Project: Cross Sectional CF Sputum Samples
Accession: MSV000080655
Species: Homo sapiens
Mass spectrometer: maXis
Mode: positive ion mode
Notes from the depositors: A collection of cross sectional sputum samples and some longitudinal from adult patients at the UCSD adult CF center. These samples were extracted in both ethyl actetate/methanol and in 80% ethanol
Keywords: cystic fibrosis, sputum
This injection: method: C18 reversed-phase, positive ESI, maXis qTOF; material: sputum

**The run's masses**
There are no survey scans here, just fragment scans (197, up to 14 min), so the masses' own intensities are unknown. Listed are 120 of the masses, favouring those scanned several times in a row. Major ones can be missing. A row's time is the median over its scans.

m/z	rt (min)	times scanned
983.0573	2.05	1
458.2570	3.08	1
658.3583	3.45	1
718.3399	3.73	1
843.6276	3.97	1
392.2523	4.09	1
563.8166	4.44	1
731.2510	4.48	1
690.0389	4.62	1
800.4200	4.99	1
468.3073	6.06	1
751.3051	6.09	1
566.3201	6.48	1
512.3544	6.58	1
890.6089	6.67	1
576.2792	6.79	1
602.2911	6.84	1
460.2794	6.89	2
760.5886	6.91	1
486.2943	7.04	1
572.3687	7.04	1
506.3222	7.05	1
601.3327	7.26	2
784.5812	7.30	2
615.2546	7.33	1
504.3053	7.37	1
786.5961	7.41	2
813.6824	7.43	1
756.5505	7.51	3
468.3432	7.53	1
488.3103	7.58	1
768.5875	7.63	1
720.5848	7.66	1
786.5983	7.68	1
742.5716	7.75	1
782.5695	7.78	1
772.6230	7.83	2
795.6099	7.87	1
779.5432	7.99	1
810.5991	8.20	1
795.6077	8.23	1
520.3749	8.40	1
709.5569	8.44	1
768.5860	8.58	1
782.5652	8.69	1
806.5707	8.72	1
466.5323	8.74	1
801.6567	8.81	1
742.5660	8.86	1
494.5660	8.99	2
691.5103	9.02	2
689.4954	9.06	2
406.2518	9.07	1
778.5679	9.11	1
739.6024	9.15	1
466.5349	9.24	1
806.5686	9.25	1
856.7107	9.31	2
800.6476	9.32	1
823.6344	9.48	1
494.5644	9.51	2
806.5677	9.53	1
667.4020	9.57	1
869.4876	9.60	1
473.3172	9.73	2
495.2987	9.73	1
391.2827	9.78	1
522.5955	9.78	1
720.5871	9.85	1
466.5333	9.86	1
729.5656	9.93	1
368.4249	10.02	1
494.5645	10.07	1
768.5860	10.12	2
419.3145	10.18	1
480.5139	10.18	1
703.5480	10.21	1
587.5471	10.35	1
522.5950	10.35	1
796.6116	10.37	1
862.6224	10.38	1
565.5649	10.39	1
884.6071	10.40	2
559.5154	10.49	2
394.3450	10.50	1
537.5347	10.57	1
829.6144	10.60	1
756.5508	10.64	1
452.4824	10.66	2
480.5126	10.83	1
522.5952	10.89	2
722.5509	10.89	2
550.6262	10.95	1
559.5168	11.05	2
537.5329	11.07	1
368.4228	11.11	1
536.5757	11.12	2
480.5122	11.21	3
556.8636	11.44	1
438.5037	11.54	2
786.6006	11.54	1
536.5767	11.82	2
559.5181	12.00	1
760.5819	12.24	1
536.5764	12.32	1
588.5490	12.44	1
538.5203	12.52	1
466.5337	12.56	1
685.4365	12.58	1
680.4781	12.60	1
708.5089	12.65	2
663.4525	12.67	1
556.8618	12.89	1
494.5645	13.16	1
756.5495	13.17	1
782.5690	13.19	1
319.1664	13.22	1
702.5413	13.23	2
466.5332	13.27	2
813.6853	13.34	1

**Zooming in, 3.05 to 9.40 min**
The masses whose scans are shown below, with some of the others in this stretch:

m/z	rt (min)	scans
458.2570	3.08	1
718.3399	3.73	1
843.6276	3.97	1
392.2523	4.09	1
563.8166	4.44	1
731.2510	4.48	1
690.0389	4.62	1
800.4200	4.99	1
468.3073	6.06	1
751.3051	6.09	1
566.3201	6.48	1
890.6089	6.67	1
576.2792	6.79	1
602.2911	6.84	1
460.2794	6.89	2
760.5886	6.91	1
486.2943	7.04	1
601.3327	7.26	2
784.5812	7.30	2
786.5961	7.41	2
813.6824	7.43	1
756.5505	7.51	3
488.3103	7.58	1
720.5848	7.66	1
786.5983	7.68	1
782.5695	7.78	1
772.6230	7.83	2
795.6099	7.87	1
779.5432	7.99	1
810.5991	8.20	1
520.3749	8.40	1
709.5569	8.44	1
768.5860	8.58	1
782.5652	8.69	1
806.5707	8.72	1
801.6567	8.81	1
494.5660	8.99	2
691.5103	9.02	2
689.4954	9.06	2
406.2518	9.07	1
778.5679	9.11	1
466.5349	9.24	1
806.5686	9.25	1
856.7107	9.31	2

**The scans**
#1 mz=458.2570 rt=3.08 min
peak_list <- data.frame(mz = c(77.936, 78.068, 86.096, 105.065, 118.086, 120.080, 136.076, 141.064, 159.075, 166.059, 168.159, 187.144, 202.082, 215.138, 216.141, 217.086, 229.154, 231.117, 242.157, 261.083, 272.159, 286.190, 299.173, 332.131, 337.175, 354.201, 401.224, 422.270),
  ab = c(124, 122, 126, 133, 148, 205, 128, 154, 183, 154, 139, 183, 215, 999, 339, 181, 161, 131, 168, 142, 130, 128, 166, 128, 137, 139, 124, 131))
Low-mass fragments fit 120.080 C8H10N+, 118.086 C5H12NO2+, 105.065 C3H9N2O2+, 86.096 C5H12N+.

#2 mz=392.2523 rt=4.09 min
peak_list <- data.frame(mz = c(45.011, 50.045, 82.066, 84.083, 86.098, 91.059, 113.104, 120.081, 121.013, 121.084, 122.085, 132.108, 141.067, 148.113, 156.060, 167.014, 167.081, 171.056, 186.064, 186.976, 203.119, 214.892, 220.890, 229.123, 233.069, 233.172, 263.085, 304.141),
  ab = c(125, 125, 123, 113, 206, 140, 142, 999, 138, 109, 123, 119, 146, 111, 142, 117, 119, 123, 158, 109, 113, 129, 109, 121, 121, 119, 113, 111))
Low-mass fragments fit 120.081 C8H10N+.

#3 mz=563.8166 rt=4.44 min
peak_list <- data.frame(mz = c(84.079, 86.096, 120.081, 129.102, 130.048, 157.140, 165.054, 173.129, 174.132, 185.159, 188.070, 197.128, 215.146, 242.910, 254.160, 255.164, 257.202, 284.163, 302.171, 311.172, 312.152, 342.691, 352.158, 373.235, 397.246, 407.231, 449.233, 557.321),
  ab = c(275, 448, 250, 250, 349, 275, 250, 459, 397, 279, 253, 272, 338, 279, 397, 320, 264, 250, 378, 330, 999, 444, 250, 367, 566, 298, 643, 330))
Low-mass fragments fit 120.081 C8H10N+, 86.096 C5H12N+.

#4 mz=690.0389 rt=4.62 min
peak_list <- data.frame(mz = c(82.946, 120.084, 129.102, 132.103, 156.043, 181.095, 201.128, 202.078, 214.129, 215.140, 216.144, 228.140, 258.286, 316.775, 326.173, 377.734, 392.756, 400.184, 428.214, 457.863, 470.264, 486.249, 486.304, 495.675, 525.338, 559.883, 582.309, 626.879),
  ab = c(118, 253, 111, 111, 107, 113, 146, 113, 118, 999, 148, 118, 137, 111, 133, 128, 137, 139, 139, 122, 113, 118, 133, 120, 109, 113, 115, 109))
Low-mass fragments fit 132.103 C6H14NO2+.

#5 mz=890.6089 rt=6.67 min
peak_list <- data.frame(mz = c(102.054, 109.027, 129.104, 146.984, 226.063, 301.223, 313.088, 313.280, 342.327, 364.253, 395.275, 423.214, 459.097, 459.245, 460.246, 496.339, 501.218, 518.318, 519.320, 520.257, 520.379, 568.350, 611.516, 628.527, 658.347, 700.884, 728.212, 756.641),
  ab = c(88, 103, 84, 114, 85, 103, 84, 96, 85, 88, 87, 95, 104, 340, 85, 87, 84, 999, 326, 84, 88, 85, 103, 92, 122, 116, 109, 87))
Low-mass fragments fit 102.054 C4H8NO2+.

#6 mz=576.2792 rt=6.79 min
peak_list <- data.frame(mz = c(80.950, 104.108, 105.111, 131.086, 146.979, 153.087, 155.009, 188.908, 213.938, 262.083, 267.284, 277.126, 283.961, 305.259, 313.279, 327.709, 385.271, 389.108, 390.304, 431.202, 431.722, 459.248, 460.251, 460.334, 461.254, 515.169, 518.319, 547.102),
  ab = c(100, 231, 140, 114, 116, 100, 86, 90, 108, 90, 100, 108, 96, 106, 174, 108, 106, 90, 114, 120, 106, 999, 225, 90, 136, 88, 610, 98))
Low-mass fragments fit 131.086 C10H11+, 104.108 C5H14NO+.

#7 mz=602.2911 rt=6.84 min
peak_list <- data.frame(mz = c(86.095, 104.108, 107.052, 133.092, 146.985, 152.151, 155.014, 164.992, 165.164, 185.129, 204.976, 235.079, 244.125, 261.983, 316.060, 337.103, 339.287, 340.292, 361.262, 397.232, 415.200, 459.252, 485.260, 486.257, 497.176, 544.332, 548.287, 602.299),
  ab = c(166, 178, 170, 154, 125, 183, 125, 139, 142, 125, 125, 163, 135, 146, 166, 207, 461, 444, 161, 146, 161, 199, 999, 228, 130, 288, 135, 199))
Low-mass fragments fit 165.164 C12H21+, 104.108 C5H14NO+, 86.095 C5H12N+.

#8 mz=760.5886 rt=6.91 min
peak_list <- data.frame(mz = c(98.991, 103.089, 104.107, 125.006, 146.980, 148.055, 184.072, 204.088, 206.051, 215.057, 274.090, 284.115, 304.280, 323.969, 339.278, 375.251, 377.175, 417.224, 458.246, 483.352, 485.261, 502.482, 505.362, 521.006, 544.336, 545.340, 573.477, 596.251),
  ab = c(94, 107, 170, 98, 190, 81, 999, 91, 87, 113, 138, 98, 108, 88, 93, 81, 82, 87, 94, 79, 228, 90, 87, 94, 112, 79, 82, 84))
Likely the lipid PC 34:1 (C42H82NO8P, [M+H]+). This scan alone may not settle the call. Estimated probability 0.76.
Peak assignments:
  104.107 C5H14NO+
  204.088 C8H14NO5+
  215.057 C12H9NO3+•
  375.251 C23H35O4+
  502.482 C30H64NO4+

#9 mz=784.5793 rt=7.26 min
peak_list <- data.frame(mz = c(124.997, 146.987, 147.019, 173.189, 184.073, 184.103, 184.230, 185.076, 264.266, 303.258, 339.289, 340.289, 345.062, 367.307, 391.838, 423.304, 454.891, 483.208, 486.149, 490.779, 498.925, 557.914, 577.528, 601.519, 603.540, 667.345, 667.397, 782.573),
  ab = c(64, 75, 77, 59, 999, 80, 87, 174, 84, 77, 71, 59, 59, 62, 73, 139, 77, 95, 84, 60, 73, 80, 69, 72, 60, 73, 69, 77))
Ion C44H83NO8P+, likely [M+H]+ of C44H82NO8P; structure open. Estimated probability 0.74.
Peak assignments:
  173.189 C11H25O+
  339.289 C21H39O3+
  577.528 C34H74O4P+
  601.519 C39H69O4+

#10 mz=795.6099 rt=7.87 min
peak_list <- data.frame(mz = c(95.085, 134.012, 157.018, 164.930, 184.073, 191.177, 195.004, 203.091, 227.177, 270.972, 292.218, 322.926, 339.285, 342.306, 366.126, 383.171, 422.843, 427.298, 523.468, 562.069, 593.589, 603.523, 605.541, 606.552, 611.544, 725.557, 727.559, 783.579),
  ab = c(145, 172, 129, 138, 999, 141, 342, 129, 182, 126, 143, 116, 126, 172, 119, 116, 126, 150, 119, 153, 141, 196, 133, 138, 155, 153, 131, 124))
Ion formula probably C46H85NO7P+. The selected precursor is its M+1 isotope peak. Estimated probability 0.50.

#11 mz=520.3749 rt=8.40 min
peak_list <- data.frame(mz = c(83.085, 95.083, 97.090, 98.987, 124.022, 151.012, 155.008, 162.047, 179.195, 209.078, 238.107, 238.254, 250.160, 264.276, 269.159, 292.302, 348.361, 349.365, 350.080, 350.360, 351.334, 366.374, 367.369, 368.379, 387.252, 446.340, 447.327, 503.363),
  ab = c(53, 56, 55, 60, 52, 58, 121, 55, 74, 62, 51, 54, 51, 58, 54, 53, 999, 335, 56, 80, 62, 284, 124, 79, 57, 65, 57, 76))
Likely the lipid LPE O-22:2 (C27H54NO6P, [M+H]+). Estimated probability 0.74.
Peak assignments:
  83.085 C6H11+
  238.254 C16H32N+
  250.160 C18H20N+
  348.361 C24H46N+
  366.374 C24H48NO+
  446.340 C24H49NO4P+ (C3H6O2 lost)

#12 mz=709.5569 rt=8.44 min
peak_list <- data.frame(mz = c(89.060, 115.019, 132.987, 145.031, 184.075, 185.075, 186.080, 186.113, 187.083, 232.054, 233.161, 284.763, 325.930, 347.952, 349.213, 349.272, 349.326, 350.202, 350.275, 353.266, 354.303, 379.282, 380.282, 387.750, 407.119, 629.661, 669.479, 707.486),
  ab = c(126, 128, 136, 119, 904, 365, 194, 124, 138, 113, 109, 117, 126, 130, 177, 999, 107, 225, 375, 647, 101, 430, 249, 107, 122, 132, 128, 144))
Low-mass fragments fit 89.060 C4H9O2+.

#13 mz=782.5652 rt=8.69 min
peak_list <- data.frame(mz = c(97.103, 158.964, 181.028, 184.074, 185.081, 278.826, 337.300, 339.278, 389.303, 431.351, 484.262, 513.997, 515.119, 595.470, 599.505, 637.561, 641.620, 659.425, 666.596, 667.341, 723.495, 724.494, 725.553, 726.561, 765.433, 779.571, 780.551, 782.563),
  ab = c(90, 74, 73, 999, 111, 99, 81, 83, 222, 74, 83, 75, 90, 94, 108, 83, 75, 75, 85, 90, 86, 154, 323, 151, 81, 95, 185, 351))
Ion formula probably C42H82NNaO8P+. Estimated probability 0.66. Likely class: Glycerophospholipids.
Peak assignments:
  185.081 C9H13O4+
  599.505 C39H67O4+
  723.495 C39H73NaO8P+ (C3H9N lost)
  725.553 C42H78O7P+
  782.563 precursor

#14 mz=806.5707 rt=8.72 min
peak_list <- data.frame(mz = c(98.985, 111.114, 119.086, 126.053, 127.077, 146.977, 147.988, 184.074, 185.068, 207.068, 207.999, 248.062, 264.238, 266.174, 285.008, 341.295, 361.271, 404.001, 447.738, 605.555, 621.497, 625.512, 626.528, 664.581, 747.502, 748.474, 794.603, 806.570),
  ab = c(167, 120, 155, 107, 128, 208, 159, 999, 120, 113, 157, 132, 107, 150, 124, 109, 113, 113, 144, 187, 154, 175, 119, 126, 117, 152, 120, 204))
Likely the lipid PC 38:6 (C46H80NO8P, [M+H]+). Estimated probability 0.74.
Peak assignments:
  98.985 H4O4P+
  119.086 C9H11+
  185.068 C8H11NO4+•
  207.068 C14H9NO+•
  207.999 C5H7NO6P+
  266.174 C15H24NO3+
  361.271 C23H37O3+
  621.497 C38H70O4P+
  806.570 precursor

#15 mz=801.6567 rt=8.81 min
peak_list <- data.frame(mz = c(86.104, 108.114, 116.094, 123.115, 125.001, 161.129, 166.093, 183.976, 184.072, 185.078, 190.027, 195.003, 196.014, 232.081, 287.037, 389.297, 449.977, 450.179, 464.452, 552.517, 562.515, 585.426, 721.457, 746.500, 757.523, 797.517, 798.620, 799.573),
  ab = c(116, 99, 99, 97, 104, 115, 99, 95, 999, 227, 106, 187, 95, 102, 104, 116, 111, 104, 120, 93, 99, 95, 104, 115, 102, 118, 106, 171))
Ion formula probably C46H91NO7P+. The selected precursor is its M+1 isotope peak.

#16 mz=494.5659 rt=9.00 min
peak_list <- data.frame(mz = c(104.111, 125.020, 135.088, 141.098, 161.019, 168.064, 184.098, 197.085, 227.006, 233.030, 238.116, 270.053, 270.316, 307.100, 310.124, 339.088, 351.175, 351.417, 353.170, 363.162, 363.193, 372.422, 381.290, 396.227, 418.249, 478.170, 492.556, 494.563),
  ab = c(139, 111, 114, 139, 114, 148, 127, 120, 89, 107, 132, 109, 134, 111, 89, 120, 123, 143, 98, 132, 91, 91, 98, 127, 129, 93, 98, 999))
Ion formula probably C34H72N+. This scan alone may not settle the call. Some main peaks are unassigned, so the spectrum may be mixed.

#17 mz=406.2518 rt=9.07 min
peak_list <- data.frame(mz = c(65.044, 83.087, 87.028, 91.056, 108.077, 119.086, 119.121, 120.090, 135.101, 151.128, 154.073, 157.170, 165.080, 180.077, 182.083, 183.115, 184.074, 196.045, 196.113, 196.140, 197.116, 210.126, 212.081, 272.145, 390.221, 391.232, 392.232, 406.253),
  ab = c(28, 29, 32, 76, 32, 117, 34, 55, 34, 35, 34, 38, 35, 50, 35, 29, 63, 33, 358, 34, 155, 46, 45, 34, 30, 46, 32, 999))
Ion formula probably C30H32N+. This scan alone may not settle the call.

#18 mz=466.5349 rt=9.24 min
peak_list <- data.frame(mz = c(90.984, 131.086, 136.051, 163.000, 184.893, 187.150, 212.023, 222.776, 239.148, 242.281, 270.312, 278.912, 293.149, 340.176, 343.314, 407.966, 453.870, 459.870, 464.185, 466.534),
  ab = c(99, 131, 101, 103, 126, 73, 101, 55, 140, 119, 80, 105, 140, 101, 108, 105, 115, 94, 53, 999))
Ion formula probably C32H68N+. This scan alone may not settle the call. Some main peaks are unassigned, so the spectrum may be mixed.

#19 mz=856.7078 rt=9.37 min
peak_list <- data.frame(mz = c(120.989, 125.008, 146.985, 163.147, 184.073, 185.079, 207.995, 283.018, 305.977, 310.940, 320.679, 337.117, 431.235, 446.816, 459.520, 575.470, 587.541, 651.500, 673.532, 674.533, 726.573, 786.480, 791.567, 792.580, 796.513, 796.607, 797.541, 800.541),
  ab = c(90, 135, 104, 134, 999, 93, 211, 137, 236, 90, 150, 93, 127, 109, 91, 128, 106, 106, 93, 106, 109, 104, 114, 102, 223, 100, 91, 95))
Ion formula probably C50H99NO7P+. This scan alone may not settle the call.

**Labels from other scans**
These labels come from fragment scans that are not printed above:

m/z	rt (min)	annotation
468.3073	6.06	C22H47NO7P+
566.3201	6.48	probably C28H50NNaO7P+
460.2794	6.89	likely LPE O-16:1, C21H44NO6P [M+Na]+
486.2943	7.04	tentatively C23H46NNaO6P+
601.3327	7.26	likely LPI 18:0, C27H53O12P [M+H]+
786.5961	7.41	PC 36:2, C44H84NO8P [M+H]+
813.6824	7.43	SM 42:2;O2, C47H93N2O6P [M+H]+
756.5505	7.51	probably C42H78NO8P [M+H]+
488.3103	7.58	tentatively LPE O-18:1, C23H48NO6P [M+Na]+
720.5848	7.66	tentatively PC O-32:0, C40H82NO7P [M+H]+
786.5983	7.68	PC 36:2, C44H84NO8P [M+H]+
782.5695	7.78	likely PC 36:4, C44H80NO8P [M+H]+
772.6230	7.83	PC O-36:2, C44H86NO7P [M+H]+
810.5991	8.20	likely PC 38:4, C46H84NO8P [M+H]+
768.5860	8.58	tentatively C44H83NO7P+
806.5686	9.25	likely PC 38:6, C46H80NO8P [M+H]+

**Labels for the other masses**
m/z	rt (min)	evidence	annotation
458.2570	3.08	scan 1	unknown
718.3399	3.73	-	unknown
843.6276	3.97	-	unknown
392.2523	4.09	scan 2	unknown
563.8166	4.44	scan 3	unknown
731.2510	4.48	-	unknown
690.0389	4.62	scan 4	unknown
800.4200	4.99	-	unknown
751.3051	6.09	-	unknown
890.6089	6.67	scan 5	unknown
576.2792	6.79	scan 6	unknown
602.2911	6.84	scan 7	unknown
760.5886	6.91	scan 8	likely PC 34:1, C42H82NO8P [M+H]+
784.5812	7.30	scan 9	probably C44H82NO8P [M+H]+
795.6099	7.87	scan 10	perhaps an isotope peak of C46H85NO7P+
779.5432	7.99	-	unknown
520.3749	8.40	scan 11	likely LPE O-22:2, C27H54NO6P [M+H]+
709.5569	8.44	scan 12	unknown
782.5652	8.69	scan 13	tentatively C42H82NNaO8P+
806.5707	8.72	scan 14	likely PC 38:6, C46H80NO8P [M+H]+
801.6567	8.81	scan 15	perhaps an isotope peak of C46H91NO7P+
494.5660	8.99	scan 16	tentatively C34H72N+ (the spectrum may be mixed)
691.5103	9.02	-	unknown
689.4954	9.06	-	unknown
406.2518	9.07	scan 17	tentatively C30H32N+
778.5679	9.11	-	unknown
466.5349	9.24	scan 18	tentatively C32H68N+ (the spectrum may be mixed)
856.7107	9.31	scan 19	tentatively C50H99NO7P+